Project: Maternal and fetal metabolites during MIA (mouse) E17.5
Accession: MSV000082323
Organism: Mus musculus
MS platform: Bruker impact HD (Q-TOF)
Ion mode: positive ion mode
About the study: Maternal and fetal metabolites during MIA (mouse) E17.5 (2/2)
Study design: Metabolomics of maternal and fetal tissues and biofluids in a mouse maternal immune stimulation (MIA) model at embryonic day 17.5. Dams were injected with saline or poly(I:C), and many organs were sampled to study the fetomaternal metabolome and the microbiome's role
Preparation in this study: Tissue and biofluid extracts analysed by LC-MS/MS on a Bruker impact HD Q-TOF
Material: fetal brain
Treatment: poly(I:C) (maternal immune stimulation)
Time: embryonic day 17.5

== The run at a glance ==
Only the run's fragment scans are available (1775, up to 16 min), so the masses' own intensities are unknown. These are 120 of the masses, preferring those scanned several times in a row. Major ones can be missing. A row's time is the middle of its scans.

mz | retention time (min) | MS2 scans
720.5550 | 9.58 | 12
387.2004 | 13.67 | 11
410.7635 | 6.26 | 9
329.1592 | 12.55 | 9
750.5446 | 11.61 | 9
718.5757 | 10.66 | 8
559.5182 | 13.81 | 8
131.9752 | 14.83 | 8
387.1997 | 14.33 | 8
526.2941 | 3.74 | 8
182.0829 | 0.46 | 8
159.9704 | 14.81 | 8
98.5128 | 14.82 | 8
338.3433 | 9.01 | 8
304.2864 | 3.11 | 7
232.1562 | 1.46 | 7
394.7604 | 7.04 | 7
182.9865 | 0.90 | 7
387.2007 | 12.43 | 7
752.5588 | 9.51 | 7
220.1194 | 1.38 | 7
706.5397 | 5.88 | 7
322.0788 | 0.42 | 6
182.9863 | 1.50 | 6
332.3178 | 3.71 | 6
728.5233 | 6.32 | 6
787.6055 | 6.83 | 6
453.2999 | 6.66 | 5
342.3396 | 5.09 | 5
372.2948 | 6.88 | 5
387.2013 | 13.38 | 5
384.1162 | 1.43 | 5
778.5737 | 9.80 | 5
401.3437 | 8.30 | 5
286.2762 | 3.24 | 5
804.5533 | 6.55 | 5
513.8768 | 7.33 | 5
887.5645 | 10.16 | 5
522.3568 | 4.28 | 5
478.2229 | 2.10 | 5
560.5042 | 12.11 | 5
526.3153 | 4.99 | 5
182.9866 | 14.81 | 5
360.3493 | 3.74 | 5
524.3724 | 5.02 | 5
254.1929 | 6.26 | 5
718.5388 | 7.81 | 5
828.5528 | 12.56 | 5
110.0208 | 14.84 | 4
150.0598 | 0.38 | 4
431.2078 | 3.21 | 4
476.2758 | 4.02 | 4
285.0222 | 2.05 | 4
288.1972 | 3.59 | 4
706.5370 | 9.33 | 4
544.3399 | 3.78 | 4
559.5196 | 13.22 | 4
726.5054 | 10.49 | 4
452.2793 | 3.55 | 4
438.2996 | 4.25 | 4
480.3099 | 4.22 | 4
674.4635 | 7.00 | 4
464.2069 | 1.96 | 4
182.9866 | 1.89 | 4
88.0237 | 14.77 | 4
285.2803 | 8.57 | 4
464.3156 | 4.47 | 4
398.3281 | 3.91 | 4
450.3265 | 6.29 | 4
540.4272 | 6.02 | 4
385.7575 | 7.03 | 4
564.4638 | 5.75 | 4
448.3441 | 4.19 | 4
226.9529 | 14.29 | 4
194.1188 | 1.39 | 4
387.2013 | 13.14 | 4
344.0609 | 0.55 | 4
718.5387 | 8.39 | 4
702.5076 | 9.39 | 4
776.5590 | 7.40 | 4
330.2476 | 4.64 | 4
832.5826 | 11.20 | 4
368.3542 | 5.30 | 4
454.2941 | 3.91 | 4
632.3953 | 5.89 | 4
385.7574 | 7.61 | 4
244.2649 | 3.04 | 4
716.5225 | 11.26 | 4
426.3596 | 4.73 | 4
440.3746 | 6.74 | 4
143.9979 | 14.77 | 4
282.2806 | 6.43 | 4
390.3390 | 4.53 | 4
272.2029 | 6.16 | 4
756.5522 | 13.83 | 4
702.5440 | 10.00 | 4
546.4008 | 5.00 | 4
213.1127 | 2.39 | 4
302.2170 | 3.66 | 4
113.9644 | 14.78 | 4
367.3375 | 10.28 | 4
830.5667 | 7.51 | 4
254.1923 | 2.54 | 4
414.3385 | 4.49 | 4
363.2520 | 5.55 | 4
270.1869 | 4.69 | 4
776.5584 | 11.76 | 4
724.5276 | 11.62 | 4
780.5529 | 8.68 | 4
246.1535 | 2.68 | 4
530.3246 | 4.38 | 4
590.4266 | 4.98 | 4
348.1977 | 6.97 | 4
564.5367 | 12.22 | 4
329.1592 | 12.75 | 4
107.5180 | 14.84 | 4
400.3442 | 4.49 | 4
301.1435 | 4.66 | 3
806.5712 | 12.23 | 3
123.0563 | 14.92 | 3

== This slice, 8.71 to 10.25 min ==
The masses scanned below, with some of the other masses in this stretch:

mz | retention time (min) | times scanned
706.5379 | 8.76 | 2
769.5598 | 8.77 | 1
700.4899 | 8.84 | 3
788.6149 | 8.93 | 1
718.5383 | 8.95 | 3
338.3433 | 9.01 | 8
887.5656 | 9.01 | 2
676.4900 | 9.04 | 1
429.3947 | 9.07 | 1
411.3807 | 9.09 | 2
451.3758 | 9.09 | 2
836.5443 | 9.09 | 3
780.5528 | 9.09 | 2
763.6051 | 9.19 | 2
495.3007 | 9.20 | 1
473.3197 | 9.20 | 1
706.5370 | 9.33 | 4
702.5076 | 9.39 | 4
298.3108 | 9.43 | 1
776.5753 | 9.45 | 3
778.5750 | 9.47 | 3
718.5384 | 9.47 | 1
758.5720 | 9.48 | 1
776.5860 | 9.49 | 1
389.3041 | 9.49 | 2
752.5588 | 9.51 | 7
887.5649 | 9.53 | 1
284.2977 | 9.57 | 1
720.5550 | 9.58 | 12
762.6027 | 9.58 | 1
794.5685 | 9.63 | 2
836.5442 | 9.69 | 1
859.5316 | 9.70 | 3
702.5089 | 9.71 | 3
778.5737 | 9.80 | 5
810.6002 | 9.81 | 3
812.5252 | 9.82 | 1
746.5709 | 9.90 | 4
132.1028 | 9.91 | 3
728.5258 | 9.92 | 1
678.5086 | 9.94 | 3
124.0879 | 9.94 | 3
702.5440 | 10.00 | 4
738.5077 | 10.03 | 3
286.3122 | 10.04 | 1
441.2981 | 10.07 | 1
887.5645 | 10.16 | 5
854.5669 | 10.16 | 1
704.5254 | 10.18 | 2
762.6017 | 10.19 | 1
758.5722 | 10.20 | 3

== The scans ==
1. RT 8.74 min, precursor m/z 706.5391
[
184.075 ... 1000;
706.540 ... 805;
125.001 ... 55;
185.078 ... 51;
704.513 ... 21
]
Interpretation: [M+H]+ of PC 30:0, C38H76NO8P (rule-based lipid annotation).

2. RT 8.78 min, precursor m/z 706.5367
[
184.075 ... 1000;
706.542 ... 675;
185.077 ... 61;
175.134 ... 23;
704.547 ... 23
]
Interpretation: Level 3: PC 30:0 | C38H76NO8P | [M+H]+.

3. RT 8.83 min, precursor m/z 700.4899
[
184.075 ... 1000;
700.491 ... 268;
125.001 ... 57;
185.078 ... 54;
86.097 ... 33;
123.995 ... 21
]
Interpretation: Lipid: PC 30:3 (C38H70NO8P, [M+H]+).

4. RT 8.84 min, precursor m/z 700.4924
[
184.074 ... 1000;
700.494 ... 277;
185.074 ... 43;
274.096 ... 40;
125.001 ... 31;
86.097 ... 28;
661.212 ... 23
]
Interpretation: Lipid: PC 30:3 (C38H70NO8P, [M+H]+).

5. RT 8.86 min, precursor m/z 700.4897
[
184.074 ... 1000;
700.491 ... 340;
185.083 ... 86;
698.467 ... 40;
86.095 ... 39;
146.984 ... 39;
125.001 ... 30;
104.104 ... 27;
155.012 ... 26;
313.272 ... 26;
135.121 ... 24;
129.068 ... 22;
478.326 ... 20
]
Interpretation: C38H71NO8P+; most likely C38H70NO8P as [M+H]+. No structure assigned. Estimated probability 0.95. Likely class: Glycerophospholipids.

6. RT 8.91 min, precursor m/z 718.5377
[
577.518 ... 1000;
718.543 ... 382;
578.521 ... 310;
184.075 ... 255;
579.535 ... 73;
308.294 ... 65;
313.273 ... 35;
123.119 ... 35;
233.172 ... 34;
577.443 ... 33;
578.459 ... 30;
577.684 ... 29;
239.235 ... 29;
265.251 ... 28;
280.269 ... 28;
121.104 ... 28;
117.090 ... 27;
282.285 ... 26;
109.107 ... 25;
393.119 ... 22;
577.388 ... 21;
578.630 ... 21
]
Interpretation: The ion is C39H77NO8P+. Estimated probability 1.00. Likely class: Glycerophospholipids.

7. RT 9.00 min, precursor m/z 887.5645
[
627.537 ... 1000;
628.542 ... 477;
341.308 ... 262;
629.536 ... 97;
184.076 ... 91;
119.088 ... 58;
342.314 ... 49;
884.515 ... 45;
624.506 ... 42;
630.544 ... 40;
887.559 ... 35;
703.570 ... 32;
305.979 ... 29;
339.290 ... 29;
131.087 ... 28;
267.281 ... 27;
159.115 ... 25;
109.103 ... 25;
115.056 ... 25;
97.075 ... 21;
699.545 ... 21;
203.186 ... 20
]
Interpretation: C47H84O13P+; most likely C47H83O13P as [M+H]+. No structure assigned. Estimated probability 0.94. Likely class: Glycerophospholipids.

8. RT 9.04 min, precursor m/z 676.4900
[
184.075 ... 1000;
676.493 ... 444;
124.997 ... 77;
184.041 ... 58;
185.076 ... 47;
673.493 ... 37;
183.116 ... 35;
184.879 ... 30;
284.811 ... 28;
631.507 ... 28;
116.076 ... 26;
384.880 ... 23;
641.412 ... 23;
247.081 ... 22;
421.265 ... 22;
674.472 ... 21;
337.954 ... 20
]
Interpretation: Fragments are those of a phosphatidylcholine. Mass fits PC 28:1, C36H70NO8P, as [M+H]+.

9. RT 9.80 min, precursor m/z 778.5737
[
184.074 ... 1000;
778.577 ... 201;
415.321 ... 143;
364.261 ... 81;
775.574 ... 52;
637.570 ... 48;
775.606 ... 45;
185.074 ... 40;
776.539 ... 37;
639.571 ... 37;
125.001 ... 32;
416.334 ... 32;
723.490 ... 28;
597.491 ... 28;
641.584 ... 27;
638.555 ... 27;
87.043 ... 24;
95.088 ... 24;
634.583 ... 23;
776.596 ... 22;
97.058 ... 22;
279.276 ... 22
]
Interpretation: Assigned ions: 637.570 C40H78O3P+, 415.321 C27H43O3+. Ion formula probably C45H81NO7P+. Estimated probability 0.69.

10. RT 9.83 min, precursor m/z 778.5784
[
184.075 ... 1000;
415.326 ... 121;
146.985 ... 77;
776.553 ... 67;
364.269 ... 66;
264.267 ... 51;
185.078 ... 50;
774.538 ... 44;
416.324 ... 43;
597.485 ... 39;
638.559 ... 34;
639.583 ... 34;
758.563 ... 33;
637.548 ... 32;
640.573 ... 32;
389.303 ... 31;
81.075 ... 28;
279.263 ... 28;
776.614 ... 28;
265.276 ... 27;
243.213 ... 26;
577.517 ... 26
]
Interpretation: Ion formula probably C45H81NO7P+. Estimated probability 0.74. Likely class: Glycerophospholipids.

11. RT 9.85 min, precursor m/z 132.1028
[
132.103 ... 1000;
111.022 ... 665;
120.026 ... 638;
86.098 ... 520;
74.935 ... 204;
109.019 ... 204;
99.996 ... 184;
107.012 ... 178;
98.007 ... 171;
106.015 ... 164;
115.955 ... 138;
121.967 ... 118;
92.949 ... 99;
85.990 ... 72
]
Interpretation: Precursor loses CH2O2 to 86.098. C6H14NO2+; most likely C6H13NO2 as [M+H]+. No structure assigned. Much of the strong signal is not assigned to this ion.

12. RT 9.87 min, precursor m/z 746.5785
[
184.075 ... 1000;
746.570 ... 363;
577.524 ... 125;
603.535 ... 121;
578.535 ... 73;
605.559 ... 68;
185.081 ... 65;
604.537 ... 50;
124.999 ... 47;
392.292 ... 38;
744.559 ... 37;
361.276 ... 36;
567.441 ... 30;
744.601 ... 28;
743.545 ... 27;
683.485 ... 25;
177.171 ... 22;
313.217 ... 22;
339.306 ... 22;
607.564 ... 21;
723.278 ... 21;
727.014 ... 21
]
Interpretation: Peaks explained: 577.524 C37H69O4+, 124.999 C2H6O4P+. Ion formula probably C41H81NO8P+. Estimated probability 0.74. Likely class: Glycerophospholipids.

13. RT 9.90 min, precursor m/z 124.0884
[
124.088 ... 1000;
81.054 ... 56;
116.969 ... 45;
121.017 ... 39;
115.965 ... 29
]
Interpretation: Ion formula probably C6H10N3+. A better scan would help confirm this.

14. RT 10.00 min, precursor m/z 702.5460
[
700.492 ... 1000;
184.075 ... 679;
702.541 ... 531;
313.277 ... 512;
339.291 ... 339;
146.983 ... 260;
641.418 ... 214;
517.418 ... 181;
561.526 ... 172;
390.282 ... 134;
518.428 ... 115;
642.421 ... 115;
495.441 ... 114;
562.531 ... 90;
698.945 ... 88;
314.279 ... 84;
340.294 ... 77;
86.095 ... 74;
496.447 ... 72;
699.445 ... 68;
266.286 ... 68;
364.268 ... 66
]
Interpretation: Precursor loses C2H8NO4P to 561.526. The ion is C39H77NO7P+. Estimated probability 0.96. Likely class: Glycerophospholipids.

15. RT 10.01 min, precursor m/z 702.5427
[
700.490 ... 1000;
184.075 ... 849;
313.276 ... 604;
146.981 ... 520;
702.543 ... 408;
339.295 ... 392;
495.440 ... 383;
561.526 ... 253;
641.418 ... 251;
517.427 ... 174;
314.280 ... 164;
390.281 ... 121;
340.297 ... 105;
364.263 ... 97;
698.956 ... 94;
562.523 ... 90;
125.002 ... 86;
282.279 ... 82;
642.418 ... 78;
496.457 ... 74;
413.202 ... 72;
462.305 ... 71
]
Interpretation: Precursor loses C2H8NO4P to 561.526. Assigned ions: 561.526 C37H69O3+, 313.276 C19H37O3+. The ion is C39H77NO7P+. Estimated probability 0.96. Likely class: Glycerophospholipids.

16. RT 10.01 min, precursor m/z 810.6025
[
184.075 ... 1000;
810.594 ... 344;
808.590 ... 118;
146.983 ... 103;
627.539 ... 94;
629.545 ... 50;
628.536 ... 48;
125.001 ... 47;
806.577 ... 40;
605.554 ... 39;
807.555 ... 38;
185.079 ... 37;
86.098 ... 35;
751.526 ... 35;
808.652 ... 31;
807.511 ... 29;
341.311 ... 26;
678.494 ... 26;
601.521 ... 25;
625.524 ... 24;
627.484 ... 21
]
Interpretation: Fragments: 628.536 C40H70NO4+, 627.539 C41H71O4+, 125.001 C2H6O4P+. C46H85NO8P+; most likely C46H84NO8P as [M+H]+. No structure assigned. Estimated probability 0.90. Likely class: Glycerophospholipids.

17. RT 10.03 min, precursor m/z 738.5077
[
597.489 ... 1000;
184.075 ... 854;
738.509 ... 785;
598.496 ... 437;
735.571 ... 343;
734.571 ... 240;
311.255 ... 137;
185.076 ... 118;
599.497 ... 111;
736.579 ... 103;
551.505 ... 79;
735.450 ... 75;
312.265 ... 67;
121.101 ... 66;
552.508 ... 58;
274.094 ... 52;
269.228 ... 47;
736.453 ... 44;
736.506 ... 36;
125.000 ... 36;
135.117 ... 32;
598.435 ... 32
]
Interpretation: Precursor loses C2H8NO4P to 597.489. The ion is C41H73NO8P+.

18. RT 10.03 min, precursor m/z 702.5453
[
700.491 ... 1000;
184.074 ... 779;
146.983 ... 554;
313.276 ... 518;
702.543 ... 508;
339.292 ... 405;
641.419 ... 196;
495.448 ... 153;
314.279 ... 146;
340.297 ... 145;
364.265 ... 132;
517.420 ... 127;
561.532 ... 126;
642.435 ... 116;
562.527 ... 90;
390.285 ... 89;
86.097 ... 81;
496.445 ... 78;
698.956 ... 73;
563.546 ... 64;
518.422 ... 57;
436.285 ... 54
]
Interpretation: The ion is C39H77NO7P+. Estimated probability 0.96. Likely class: Glycerophospholipids.

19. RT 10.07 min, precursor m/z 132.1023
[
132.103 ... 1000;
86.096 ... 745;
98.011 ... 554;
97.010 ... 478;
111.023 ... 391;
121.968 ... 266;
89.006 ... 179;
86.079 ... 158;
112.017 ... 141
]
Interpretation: Precursor loses CH2O2 to 86.096. C6H14NO2+; most likely C6H13NO2 as [M+H]+. No structure assigned.

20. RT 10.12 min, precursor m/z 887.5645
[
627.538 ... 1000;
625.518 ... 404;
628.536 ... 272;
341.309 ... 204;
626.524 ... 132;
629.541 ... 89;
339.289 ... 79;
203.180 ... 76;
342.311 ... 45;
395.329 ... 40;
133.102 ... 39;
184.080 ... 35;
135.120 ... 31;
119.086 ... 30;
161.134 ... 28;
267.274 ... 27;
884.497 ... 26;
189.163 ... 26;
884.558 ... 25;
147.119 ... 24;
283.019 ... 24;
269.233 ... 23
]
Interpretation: Peaks explained: 627.538 C41H71O4+, 341.309 C21H41O3+, 339.289 C21H39O3+, 203.180 C15H23+. Tentatively the lipid PI 38:4 (C47H83O13P, [M+H]+). Estimated probability 0.52.

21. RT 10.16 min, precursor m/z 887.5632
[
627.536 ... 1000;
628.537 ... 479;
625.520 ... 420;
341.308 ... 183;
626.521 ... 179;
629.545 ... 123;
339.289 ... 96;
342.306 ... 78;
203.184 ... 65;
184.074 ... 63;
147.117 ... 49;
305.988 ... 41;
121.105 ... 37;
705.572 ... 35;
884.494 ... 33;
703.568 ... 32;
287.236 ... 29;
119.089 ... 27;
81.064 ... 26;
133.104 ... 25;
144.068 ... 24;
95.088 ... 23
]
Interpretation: Tentatively the lipid PI 38:4 (C47H83O13P, [M+H]+). Estimated probability 0.52.

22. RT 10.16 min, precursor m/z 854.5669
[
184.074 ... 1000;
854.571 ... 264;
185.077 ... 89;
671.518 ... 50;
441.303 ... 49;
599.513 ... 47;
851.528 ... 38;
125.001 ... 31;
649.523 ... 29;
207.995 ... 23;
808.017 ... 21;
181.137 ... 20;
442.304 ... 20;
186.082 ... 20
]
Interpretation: Likely the lipid PC 42:10 (C50H80NO8P, [M+H]+). A better scan would help confirm this. Estimated probability 0.82.

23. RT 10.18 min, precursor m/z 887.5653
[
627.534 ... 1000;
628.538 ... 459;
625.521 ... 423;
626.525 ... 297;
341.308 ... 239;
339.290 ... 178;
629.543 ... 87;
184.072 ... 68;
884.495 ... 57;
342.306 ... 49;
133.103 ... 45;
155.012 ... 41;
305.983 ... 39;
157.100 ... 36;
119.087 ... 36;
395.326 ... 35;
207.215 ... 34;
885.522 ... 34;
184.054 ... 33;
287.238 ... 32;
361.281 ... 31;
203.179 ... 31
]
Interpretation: Peaks explained: 341.308 C21H41O3+, 339.290 C21H39O3+. Tentatively the lipid PI 38:4 (C47H83O13P, [M+H]+). Estimated probability 0.51.

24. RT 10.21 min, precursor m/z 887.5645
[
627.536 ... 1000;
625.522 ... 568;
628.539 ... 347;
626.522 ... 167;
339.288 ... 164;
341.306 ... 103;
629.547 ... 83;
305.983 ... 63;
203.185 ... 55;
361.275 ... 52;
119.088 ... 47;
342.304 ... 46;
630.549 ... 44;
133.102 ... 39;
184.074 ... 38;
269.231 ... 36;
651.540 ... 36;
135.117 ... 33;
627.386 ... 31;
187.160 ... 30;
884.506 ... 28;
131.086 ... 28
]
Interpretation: Assigned product ions: 341.306 C21H41O3+, 339.288 C21H39O3+. Tentatively the lipid PI 38:4 (C47H83O13P, [M+H]+). Estimated probability 0.51.

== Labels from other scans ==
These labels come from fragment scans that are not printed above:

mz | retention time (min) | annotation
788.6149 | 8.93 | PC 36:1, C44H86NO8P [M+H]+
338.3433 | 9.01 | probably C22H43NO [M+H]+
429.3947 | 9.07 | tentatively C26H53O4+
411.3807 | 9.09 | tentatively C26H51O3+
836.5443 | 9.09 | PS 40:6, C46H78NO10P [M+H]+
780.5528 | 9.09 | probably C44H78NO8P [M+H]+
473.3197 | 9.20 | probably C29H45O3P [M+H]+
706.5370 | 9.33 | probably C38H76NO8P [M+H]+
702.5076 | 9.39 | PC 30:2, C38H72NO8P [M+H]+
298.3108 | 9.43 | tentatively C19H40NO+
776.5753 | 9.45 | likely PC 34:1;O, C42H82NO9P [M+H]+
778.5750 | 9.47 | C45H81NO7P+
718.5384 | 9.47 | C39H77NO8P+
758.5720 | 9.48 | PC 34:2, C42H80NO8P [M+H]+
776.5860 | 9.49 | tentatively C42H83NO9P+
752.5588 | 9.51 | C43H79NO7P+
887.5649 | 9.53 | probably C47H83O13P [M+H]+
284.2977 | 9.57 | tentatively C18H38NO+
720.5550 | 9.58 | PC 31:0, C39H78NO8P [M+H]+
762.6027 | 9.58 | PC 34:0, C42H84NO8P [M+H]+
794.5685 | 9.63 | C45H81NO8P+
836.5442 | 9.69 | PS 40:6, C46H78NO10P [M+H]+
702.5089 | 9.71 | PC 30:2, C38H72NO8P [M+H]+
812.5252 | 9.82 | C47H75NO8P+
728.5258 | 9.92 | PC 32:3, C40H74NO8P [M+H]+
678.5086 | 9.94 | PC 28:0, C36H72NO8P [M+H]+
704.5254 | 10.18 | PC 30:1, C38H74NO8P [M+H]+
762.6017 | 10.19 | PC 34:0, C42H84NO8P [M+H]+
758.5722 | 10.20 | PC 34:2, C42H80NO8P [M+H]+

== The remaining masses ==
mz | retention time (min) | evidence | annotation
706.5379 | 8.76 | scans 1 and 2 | PC 30:0, C38H76NO8P [M+H]+
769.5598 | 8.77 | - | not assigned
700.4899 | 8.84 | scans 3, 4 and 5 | PC 30:3, C38H70NO8P [M+H]+
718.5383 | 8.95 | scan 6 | C39H77NO8P+
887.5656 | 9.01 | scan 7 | probably C47H83O13P [M+H]+
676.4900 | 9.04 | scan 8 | PC 28:1, C36H70NO8P [M+H]+
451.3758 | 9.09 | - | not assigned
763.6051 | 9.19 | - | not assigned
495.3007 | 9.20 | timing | probably [M+Na]+ of the molecule that gives 473.3197 (C29H45O3P)
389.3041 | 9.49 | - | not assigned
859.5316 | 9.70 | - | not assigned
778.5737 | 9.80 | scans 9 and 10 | tentatively C45H81NO7P+
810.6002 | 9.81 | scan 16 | probably C46H84NO8P [M+H]+
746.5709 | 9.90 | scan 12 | tentatively C41H81NO8P+
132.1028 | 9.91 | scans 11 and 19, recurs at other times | probably C6H13NO2 [M+H]+ (the spectrum may be mixed) (perhaps background, or a peak's tail)
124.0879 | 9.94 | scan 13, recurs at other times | tentatively C6H10N3+ (perhaps background, or a peak's tail)
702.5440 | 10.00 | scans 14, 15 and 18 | C39H77NO7P+
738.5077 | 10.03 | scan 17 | probably C41H73NO8P+
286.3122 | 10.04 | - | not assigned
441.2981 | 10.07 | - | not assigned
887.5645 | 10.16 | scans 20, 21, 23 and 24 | tentatively PI 38:4, C47H83O13P [M+H]+
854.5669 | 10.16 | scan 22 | likely PC 42:10, C50H80NO8P [M+H]+

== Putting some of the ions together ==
- At 9.20 min, 2 masses probably come from one molecule, C29H45O3P: 473.3197 [M+H]+ and 495.3007 [M+Na]+.